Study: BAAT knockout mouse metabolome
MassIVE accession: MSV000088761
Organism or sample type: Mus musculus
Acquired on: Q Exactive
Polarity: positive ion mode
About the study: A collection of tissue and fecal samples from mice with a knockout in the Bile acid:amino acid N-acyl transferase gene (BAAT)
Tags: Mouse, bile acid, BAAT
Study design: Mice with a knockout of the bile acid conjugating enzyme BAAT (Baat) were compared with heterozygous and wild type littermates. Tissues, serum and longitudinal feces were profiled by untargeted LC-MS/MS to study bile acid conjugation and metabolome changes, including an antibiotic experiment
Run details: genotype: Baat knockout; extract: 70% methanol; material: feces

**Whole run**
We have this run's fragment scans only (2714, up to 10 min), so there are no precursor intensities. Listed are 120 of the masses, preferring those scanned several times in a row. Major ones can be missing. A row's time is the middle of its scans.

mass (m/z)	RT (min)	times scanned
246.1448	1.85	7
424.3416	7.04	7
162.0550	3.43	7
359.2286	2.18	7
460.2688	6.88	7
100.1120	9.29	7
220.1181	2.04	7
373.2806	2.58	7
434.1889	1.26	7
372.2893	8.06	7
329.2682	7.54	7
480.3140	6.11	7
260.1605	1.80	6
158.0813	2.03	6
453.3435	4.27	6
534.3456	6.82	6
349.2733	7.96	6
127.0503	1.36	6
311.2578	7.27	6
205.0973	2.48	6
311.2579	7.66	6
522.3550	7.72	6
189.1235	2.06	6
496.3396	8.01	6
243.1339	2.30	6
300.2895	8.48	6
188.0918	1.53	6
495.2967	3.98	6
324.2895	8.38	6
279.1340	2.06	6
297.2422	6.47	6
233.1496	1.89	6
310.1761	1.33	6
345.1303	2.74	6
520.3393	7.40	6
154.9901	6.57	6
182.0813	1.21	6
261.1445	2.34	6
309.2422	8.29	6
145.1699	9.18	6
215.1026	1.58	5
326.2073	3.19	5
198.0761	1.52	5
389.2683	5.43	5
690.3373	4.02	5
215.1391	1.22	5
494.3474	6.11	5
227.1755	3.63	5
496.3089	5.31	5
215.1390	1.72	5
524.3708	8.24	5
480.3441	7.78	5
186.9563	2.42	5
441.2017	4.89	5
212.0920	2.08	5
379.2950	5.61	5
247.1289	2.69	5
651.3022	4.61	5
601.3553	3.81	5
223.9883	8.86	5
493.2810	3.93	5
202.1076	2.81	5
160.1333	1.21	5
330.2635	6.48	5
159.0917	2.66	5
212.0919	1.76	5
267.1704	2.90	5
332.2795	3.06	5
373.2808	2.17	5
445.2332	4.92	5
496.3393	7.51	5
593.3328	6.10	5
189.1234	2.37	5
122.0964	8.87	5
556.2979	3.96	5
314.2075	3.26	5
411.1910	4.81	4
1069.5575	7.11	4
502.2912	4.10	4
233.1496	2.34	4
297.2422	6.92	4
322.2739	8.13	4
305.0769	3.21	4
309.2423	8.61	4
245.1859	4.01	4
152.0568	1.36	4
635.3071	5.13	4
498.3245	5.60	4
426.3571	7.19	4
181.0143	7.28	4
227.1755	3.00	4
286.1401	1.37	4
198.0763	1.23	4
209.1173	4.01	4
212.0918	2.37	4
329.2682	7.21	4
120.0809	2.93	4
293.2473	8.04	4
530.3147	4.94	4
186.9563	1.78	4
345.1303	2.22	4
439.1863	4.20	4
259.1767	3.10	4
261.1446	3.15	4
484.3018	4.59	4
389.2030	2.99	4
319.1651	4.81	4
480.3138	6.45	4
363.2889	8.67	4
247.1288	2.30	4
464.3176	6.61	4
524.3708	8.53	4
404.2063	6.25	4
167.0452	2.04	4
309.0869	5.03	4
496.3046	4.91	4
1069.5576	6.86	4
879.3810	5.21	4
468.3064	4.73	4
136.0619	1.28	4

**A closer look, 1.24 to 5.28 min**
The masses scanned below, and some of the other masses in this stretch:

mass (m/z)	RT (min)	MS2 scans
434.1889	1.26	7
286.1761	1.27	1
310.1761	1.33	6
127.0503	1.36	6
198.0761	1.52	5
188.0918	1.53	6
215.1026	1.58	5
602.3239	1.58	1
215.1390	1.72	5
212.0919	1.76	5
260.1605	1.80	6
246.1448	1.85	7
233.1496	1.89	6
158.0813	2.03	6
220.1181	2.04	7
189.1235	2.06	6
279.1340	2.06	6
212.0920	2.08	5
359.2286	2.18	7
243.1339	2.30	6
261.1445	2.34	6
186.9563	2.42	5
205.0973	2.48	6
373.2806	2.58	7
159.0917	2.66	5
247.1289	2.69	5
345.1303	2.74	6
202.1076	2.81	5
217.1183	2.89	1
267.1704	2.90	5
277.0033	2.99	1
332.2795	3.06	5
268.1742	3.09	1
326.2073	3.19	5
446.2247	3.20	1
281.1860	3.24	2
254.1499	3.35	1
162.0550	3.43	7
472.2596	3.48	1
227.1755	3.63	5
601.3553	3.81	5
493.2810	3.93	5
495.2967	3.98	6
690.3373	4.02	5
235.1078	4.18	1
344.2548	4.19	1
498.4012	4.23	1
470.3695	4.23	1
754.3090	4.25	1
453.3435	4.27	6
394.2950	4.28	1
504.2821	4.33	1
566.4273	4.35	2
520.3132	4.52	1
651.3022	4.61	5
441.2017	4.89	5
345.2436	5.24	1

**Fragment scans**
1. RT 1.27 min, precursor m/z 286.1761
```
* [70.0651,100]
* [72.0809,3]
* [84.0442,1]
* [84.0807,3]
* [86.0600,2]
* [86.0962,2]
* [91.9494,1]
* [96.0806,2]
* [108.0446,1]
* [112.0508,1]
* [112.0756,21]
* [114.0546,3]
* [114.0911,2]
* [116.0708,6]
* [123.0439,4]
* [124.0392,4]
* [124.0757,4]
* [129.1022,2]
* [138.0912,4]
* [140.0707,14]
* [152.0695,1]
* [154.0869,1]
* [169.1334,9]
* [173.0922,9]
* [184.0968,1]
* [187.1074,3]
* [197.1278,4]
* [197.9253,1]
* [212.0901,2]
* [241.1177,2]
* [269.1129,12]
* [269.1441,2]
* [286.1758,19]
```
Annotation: Likely formula C13H23N3O4 ([M+H]+, ion C13H24N3O4+). Likely class: Carboxylic acids and derivatives.
Candidates for C13H23N3O4 [M+H]+, with the chance of each:
NCCCCCC(=O)NCC(=O)N1CCCC1C(=O)O, p=0.39
CC(=O)NC(CCCCN)C(=O)N1CCCC1C(=O)O (in silico), p=0.03
other, p=0.58
Assigned peaks:
286.1758: C13H24N3O4+ precursor
197.1278: C10H17N2O2+ (C3H7NO2 lost)
173.0922: C7H13N2O3+
169.1334: C9H17N2O+
140.0707: C7H10NO2+
124.0757: C7H10NO+
124.0392: C6H6NO2+
123.0439: C7H7O2+
116.0708: C5H10NO2+
112.0756: C6H10NO+
70.0651: C4H8N+

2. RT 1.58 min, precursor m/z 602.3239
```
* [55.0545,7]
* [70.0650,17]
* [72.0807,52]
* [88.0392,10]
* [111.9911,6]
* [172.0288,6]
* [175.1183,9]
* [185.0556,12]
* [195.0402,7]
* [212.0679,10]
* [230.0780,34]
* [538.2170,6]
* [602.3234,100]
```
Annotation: Small ions: 88.0392 C3H6NO2+, 72.0807 C4H10N+, 70.0650 C4H8N+, 55.0545 C4H7+. Commonly read as 70.0650 (proline immonium), though other structures fit.

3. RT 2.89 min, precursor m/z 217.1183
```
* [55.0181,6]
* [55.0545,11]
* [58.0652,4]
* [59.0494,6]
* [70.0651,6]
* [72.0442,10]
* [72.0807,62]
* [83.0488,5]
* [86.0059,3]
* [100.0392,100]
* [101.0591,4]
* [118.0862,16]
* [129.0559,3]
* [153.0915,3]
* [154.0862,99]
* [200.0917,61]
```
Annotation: Likely formula C9H16N2O4 ([M+H]+, ion C9H17N2O4+). Likely class: Carboxylic acids and derivatives.
Assigned peaks:
200.0917: C9H14NO4+ (NH3 lost)
154.0862: C8H12NO2+ (CH5NO2 lost)
118.0862: C5H12NO2+ (C4H5NO2 lost)
100.0392: C4H6NO2+
83.0488: C5H7O+
72.0807: C4H10N+
72.0442: C3H6NO+
70.0651: C4H8N+
59.0494: C3H7O+
55.0545: C4H7+
55.0181: C3H3O+

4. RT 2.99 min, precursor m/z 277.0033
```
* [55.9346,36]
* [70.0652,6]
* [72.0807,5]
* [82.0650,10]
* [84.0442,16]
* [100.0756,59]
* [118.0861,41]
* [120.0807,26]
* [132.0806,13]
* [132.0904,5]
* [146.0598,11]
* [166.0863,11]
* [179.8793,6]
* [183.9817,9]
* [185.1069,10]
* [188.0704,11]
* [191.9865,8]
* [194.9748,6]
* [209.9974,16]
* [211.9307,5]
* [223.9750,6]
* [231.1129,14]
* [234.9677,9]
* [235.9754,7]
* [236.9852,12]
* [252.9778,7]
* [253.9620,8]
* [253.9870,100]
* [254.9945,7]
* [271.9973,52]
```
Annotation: Reads as iron adduct ion (FeC11H11NO4+).

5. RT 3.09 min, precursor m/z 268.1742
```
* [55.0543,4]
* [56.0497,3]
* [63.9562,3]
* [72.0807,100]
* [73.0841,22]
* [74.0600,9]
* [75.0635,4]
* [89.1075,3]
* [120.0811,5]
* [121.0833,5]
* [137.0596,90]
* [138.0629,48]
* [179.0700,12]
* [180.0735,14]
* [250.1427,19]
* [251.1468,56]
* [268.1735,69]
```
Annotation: [M+H]+ of C14H22N2O3; best candidate, uncertain: COc1cc(CCC(=O)NCCCCN)ccc1O. What was isolated is the M+1 isotope of that ion.

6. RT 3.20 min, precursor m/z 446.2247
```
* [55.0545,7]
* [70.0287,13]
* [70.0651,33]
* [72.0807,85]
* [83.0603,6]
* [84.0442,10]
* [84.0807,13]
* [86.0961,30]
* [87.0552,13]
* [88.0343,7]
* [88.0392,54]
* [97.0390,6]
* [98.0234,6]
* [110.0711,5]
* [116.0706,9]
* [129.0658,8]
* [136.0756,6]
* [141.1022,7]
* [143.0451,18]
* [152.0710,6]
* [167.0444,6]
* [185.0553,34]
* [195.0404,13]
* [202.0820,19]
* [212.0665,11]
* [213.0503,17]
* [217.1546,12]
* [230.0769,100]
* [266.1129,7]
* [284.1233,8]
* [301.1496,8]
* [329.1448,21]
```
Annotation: Likely formula C18H31N5O8 ([M+H]+, ion C18H32N5O8+). Likely class: Polypeptides.
Candidates for C18H31N5O8 [M+H]+, with the chance of each:
CC(C)C(NC(=O)C(NC(=O)C(CC(N)=O)NC(=O)C(N)CC(=O)O)C(C)C)C(=O)O (in silico), p=0.18
other, p=0.82
Assigned peaks:
329.1448: C13H21N4O6+
301.1496: C12H21N4O5+
284.1233: C12H18N3O5+
266.1129: C12H16N3O4+
230.0769: C8H12N3O5+
217.1546: C10H21N2O3+
213.0503: C8H9N2O5+
212.0665: C8H10N3O4+
202.0820: C7H12N3O4+
195.0404: C8H7N2O4+
185.0553: C7H9N2O4+
167.0444: C7H7N2O3+
152.0710: C8H10NO2+
143.0451: C5H7N2O3+
141.1022: C7H13N2O+
136.0756: C8H10NO+
129.0658: C5H9N2O2+
116.0706: C5H10NO2+
110.0711: C5H8N3+
98.0234: C4H4NO2+
97.0390: C4H5N2O+
88.0392: C3H6NO2+
87.0552: C3H7N2O+
86.0961: C5H12N+
84.0807: C5H10N+
84.0442: C4H6NO+
83.0603: C4H7N2+
72.0807: C4H10N+
70.0651: C4H8N+
70.0287: C3H4NO+
55.0545: C4H7+

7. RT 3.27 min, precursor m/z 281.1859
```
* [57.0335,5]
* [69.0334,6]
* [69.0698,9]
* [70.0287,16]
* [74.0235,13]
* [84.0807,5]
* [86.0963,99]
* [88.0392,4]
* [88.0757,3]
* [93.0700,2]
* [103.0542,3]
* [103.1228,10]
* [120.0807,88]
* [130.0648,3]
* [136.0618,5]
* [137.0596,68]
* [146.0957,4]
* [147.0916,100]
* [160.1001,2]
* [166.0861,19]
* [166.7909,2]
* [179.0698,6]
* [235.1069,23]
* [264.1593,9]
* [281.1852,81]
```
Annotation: Likely formula C15H24N2O3 ([M+H]+, ion C15H25N2O3+).
Candidates for C15H24N2O3 [M+H]+, with the chance of each:
COc1cc(CCC(=O)NCCCCCN)ccc1O (in silico), p=0.15
other, p=0.85
Assigned peaks:
281.1852: C15H25N2O3+ precursor
264.1593: C15H22NO3+ (NH3 lost)
179.0698: C10H11O3+
166.0861: C9H12NO2+
147.0916: C9H11N2+
137.0596: C8H9O2+
120.0807: C8H10N+
103.1228: C5H15N2+
88.0392: C3H6NO2+
86.0963: C5H12N+
84.0807: C5H10N+
74.0235: C2H4NO2+
70.0287: C3H4NO+
69.0698: C5H9+
69.0334: C4H5O+
57.0335: C3H5O+

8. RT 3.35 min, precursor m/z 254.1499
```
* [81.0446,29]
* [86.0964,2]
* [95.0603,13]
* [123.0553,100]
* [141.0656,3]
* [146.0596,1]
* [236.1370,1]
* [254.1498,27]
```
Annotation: Likely formula C12H19N3O3 ([M+H]+, ion C12H20N3O3+). This scan alone may not settle the call.
Assigned peaks:
254.1498: C12H20N3O3+ precursor
123.0553: C6H7N2O+
95.0603: C5H7N2+
81.0446: C4H5N2+

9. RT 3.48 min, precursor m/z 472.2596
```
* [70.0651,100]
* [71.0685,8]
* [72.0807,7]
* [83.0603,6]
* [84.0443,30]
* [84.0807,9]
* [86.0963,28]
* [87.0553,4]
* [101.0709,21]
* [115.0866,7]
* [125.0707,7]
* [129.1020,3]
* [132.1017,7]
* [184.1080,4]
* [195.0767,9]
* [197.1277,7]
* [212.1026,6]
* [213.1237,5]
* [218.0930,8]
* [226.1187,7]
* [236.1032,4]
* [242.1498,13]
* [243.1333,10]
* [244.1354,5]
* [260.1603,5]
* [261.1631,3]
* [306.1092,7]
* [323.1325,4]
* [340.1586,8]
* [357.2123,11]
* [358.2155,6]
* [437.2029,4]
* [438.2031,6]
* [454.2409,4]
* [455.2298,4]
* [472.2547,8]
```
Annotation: Likely formula C20H34N6O7 ([M+H]+, ion C20H35N6O7+). What was isolated is the M+1 isotope of that ion.

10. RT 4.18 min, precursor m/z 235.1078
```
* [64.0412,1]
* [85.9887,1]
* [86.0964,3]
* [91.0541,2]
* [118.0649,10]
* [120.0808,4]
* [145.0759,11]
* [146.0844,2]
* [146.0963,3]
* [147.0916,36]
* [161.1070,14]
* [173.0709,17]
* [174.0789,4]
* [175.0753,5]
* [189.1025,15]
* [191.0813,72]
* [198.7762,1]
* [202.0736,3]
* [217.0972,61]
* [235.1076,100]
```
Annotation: [M+H]+ of C12H14N2O3; best candidate, uncertain: 4-(2-hydroxyethyl)-6,7-dimethyl-1H-quinoxaline-2,3-dione, Cc1cc2[nH]c(=O)c(=O)n(CCO)c2cc1C. Likely class: Diazanaphthalenes.
Candidates for C12H14N2O3 [M+H]+, with the chance of each:
4-(2-hydroxyethyl)-6,7-dimethyl-1H-quinoxaline-2,3-dione, Cc1cc2[nH]c(=O)c(=O)n(CCO)c2cc1C, p=0.59
other, p=0.41
Assigned peaks:
235.1076: C12H15N2O3+ precursor
217.0972: C12H13N2O2+ (H2O lost)
191.0813: C10H11N2O2+ (C2H4O lost)
189.1025: C11H13N2O+ (CH2O2 lost)
173.0709: C10H9N2O+ (C2H6O2 lost)
161.1070: C10H13N2+ (C2H2O3 lost)
147.0916: C9H11N2+ (C3H4O3 lost)
145.0759: C9H9N2+ (C3H6O3 lost)
120.0808: C8H10N+
118.0649: C8H8N+

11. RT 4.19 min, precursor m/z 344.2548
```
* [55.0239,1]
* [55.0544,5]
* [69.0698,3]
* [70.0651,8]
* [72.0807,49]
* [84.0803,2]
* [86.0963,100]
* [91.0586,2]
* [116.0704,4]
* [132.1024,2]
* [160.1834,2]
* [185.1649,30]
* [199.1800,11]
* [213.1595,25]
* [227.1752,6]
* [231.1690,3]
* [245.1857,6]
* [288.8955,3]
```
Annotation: Tentatively Val-Leu-Ile, CCC(C)C(NC(=O)C(CC(C)C)NC(=O)C(N)C(C)C)C(=O)O or a related isomer (C17H33N3O4, [M+H]+).
Assigned peaks:
245.1857: C12H25N2O3+ (C5H9NO lost)
227.1752: C12H23N2O2+
213.1595: C11H21N2O2+
199.1800: C11H23N2O+
185.1649: C10H21N2O+
116.0704: C5H10NO2+
86.0963: C5H12N+
72.0807: C4H10N+
70.0651: C4H8N+
55.0544: C4H7+

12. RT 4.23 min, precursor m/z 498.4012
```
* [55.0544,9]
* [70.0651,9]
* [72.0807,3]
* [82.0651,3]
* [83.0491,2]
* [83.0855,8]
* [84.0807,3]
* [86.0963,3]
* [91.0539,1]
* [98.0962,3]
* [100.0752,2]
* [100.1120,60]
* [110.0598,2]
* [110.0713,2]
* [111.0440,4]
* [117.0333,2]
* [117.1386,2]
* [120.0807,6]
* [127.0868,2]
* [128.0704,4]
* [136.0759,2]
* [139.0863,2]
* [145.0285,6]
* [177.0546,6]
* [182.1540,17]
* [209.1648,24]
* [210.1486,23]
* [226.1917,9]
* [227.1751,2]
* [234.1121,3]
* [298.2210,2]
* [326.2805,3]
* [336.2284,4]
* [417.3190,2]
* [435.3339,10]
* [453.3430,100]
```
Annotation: Mass differences fit C2H7N to 453.3430. Small ions: 120.0807 C8H10N+, 100.1120 C6H14N+, 83.0855 C6H11+, 70.0651 C4H8N+, 55.0544 C4H7+.

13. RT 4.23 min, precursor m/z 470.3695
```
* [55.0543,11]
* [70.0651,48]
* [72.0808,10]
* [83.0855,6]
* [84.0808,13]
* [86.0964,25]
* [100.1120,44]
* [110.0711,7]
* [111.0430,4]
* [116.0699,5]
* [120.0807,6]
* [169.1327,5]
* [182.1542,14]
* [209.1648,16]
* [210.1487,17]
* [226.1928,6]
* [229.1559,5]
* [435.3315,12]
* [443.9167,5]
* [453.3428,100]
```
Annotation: [M+NH4]+ of C24H44N4O4; best candidate, uncertain: O=C1CCCCC(=O)NCCCCCCNC(=O)CCCCC(=O)NCCCCCCN1.
Candidates for C24H44N4O4 [M+NH4]+, with the chance of each:
O=C1CCCCC(=O)NCCCCCCNC(=O)CCCCC(=O)NCCCCCCN1, p=0.56
other, p=0.44
Assigned peaks:
453.3428: C24H45N4O4+ (NH3 lost)
435.3315: C24H43N4O3+ (H2O + NH3 lost)
210.1487: C12H20NO2+
209.1648: C12H21N2O+
182.1542: C11H20NO+
169.1327: C9H17N2O+
120.0807: C8H10N+
116.0699: C5H10NO2+
110.0711: C5H8N3+
100.1120: C6H14N+
86.0964: C5H12N+
84.0808: C5H10N+
83.0855: C6H11+
72.0808: C4H10N+
70.0651: C4H8N+
55.0543: C4H7+

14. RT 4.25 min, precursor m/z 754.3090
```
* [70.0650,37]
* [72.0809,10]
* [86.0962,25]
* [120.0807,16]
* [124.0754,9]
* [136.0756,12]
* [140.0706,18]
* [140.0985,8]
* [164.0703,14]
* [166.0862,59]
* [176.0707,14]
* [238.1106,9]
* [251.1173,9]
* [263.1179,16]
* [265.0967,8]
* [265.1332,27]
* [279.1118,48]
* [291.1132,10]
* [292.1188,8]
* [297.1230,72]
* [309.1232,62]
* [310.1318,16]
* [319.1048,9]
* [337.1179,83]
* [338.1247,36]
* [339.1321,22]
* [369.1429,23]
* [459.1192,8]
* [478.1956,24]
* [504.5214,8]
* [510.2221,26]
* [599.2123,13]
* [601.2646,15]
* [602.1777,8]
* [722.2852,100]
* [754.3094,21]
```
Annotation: Small ions: 140.0706 C7H10NO2+, 136.0756 C8H10NO+, 124.0754 C7H10NO+, 120.0807 C8H10N+, 86.0962 C5H12N+, 72.0809 C4H10N+, 70.0650 C4H8N+. Commonly read as 120.0807 (phenylalanine immonium), 86.0962 (leucine or isoleucine immonium), 70.0650 (proline immonium), though other structures fit.

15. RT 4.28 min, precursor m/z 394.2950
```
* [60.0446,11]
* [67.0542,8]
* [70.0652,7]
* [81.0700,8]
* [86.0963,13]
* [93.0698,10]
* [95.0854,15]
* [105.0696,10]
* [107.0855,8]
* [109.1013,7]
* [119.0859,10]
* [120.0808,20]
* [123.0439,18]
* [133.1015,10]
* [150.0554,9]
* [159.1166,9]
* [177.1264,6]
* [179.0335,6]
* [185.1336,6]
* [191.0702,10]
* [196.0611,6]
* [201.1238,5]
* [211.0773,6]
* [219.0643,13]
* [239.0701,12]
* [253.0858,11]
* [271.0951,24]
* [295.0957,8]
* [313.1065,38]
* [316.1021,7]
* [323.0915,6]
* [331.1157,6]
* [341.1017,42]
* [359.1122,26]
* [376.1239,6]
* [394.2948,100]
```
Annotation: Ion formula probably C23H40NO4+. This scan alone may not settle the call.

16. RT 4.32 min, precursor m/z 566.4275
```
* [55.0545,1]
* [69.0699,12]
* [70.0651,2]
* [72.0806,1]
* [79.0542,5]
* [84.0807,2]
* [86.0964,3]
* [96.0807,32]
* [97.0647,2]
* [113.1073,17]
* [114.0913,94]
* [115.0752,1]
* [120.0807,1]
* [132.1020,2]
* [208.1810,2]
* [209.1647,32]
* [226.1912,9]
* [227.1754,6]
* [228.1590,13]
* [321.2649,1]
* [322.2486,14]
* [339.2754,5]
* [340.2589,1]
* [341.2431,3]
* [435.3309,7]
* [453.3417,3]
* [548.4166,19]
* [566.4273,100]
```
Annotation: Ion formula probably C30H56N5O5+. Likely class: Lactams.
Candidates for C30H55N5O5 [M+H]+, with the chance of each:
O=C1CCCCCNC(=O)CCCCCNC(=O)CCCCCNC(=O)CCCCCNC(=O)CCCCCN1, p=0.48
other, p=0.52
Assigned peaks:
566.4273: C30H56N5O5+ precursor
548.4166: C30H54N5O4+ (H2O lost)
339.2754: C18H35N4O2+
322.2486: C18H32N3O2+
228.1590: C12H22NO3+
227.1754: C12H23N2O2+
226.1912: C12H24N3O+
209.1647: C12H21N2O+
114.0913: C6H12NO+
113.1073: C6H13N2+
96.0807: C6H10N+
79.0542: C6H7+
69.0699: C5H9+

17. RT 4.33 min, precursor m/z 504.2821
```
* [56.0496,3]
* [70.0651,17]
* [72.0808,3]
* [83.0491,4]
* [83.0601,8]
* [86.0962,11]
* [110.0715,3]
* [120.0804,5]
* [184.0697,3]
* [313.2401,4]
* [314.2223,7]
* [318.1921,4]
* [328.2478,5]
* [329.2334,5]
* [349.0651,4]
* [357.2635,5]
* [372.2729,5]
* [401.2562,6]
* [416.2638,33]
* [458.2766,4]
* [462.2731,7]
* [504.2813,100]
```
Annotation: Likely formula C25H37N5O6 ([M+H]+, ion C25H38N5O6+). This scan alone may not settle the call.
Candidates for C25H37N5O6 [M+H]+, with the chance of each:
CCC(C)C(NC(=O)CN)C(=O)NC(Cc1ccccc1)C(=O)N1CCCC1C(=O)NC(C)C(=O)O (in silico), p=0.15
other, p=0.85
Assigned peaks:
504.2813: C25H38N5O6+ precursor
458.2766: C24H36N5O4+ (CH2O2 lost)
416.2638: C22H34N5O3+ (C3H4O3 lost)
329.2334: C19H29N4O+
328.2478: C18H34NO4+
314.2223: C19H28N3O+
313.2401: C21H31NO+•
120.0804: C8H10N+
110.0715: C5H8N3+
86.0962: C5H12N+
83.0601: C4H7N2+
83.0491: C5H7O+
72.0808: C4H10N+
70.0651: C4H8N+
56.0496: C3H6N+

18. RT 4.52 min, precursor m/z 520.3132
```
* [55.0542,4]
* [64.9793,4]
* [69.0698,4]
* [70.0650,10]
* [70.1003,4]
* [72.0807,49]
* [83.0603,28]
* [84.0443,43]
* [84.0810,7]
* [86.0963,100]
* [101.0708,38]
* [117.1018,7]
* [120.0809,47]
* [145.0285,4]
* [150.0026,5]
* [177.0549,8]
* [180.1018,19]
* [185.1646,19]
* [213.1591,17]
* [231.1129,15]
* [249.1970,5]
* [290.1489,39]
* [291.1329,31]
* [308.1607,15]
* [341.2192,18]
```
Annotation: Ion formula probably C26H42N5O6+. This scan alone may not settle the call.
Assigned peaks:
308.1607: C15H22N3O4+
291.1329: C15H19N2O4+
290.1489: C15H20N3O3+
231.1129: C13H15N2O2+
213.1591: C11H21N2O2+
185.1646: C10H21N2O+
180.1018: C10H14NO2+
177.0549: C10H9O3+
150.0026: C3H4NO6+
145.0285: C9H5O2+
120.0809: C8H10N+
117.1018: C5H13N2O+
101.0708: C4H9N2O+
86.0963: C5H12N+
84.0810: C5H10N+
84.0443: C4H6NO+
83.0603: C4H7N2+
72.0807: C4H10N+
70.0650: C4H8N+
69.0698: C5H9+

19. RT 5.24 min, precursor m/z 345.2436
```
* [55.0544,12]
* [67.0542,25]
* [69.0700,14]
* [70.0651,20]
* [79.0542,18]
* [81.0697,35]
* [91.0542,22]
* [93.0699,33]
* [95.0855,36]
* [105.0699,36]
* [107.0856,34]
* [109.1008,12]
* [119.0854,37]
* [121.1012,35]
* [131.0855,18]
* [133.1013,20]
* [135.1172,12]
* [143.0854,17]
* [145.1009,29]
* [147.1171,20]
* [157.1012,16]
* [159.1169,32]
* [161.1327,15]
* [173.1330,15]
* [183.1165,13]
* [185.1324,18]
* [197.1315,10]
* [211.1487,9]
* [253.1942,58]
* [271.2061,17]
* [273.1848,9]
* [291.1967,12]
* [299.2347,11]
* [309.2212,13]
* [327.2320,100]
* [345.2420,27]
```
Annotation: Mass differences fit H2O to 327.2320. Small ions: 173.1330 C13H17+, 161.1327 C12H17+, 159.1169 C12H15+, 157.1012 C12H13+, 147.1171 C11H15+, 145.1009 C11H13+, 143.0854 C11H11+, 135.1172 C10H15+, 133.1013 C10H13+, 131.0855 C10H11+, 121.1012 C9H13+, 119.0854 C9H11+, 109.1008 C8H13+, 107.0856 C8H11+, 105.0699 C8H9+, 95.0855 C7H11+, 93.0699 C7H9+, 91.0542 C7H7+, 81.0697 C6H9+, 79.0542 C6H7+, 70.0651 C4H8N+, 69.0700 C5H9+, 67.0542 C5H7+, 55.0544 C4H7+. Commonly read as 91.0542 (benzyl or tropylium), 70.0651 (proline immonium), though other structures fit.

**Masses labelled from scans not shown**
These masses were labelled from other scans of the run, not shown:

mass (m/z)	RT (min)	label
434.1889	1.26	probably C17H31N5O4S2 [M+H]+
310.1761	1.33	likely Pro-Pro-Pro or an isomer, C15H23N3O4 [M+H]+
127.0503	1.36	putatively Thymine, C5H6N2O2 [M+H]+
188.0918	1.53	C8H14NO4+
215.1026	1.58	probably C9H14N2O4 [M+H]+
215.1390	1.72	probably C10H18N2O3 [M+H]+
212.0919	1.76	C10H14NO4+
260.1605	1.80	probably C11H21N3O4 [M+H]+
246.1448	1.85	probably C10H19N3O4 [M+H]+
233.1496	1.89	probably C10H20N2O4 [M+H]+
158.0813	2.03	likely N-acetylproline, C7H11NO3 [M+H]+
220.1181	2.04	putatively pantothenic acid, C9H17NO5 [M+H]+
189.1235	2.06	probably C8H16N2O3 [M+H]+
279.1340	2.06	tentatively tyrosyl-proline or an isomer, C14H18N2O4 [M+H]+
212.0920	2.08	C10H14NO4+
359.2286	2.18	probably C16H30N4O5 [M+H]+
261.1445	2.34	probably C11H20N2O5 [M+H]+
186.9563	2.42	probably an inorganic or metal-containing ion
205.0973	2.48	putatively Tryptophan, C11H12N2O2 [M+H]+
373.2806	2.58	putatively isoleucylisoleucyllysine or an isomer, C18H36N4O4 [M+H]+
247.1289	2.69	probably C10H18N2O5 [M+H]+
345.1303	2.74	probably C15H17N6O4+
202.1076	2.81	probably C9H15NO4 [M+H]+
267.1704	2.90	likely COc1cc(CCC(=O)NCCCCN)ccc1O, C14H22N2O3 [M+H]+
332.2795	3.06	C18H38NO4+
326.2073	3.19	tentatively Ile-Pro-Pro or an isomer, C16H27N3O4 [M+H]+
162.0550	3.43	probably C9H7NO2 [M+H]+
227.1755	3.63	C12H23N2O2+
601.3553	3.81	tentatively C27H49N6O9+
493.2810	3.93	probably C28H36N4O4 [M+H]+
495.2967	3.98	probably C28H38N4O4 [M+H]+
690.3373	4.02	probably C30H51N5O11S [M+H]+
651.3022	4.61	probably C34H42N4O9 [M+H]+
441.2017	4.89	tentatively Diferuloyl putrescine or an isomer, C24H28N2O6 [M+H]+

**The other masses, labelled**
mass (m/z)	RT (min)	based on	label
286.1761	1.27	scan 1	probably C13H23N3O4 [M+H]+
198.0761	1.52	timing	probably [M+H-NH3]+ of the molecule that gives 215.1026 (C9H14N2O4)
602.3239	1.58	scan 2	unknown
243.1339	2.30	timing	probably [M+H-H2O]+ of the molecule that gives 261.1445 (C11H20N2O5)
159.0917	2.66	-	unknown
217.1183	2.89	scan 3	probably C9H16N2O4 [M+H]+
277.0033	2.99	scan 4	probably an iron adduct ion
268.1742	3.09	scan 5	perhaps an isotope peak of C14H23N2O3+
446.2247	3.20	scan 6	probably C18H31N5O8 [M+H]+
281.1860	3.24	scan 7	probably C15H24N2O3 [M+H]+
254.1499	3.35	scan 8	probably C12H19N3O3 [M+H]+
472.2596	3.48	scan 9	perhaps an isotope peak of C20H35N6O7+
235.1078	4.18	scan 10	tentatively 4-(2-hydroxyethyl)-6,7-dimethyl-1H-quinoxaline-2,3-dione, C12H14N2O3 [M+H]+
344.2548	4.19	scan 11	tentatively Val-Leu-Ile or an isomer, C17H33N3O4 [M+H]+
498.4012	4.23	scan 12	unknown
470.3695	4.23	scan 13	tentatively O=C1CCCCC(=O)NCCCCCCNC(=O)CCCCC(=O)NCCCCCCN1, C24H44N4O4 [M+NH4]+, usually a lab contaminant
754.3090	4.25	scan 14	unknown
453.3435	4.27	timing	probably [M+H]+ of the molecule that gives 470.3695 (tentatively O=C1CCCCC(=O)NCCCCCCNC(=O)CCCCC(=O)NCCCCCCN1), usually a lab contaminant
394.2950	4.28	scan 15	tentatively C23H40NO4+
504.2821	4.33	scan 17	probably C25H37N5O6 [M+H]+
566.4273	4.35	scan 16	tentatively C30H56N5O5+
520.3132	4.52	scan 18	tentatively C26H42N5O6+
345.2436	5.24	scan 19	unknown

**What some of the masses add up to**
- At 1.58 min, 2 masses probably come from one molecule, C9H14N2O4: 215.1026 [M+H]+ and 198.0761 [M+H-NH3]+.
- At 2.34 min, 2 masses probably come from one molecule, C11H20N2O5: 261.1445 [M+H]+ and 243.1339 [M+H-H2O]+.
- At 4.23 min, 2 masses probably come from one molecule, tentatively O=C1CCCCC(=O)NCCCCCCNC(=O)CCCCC(=O)NCCCCCCN1 (C24H44N4O4), usually a lab contaminant: 470.3695 [M+NH4]+ and 453.3435 [M+H]+.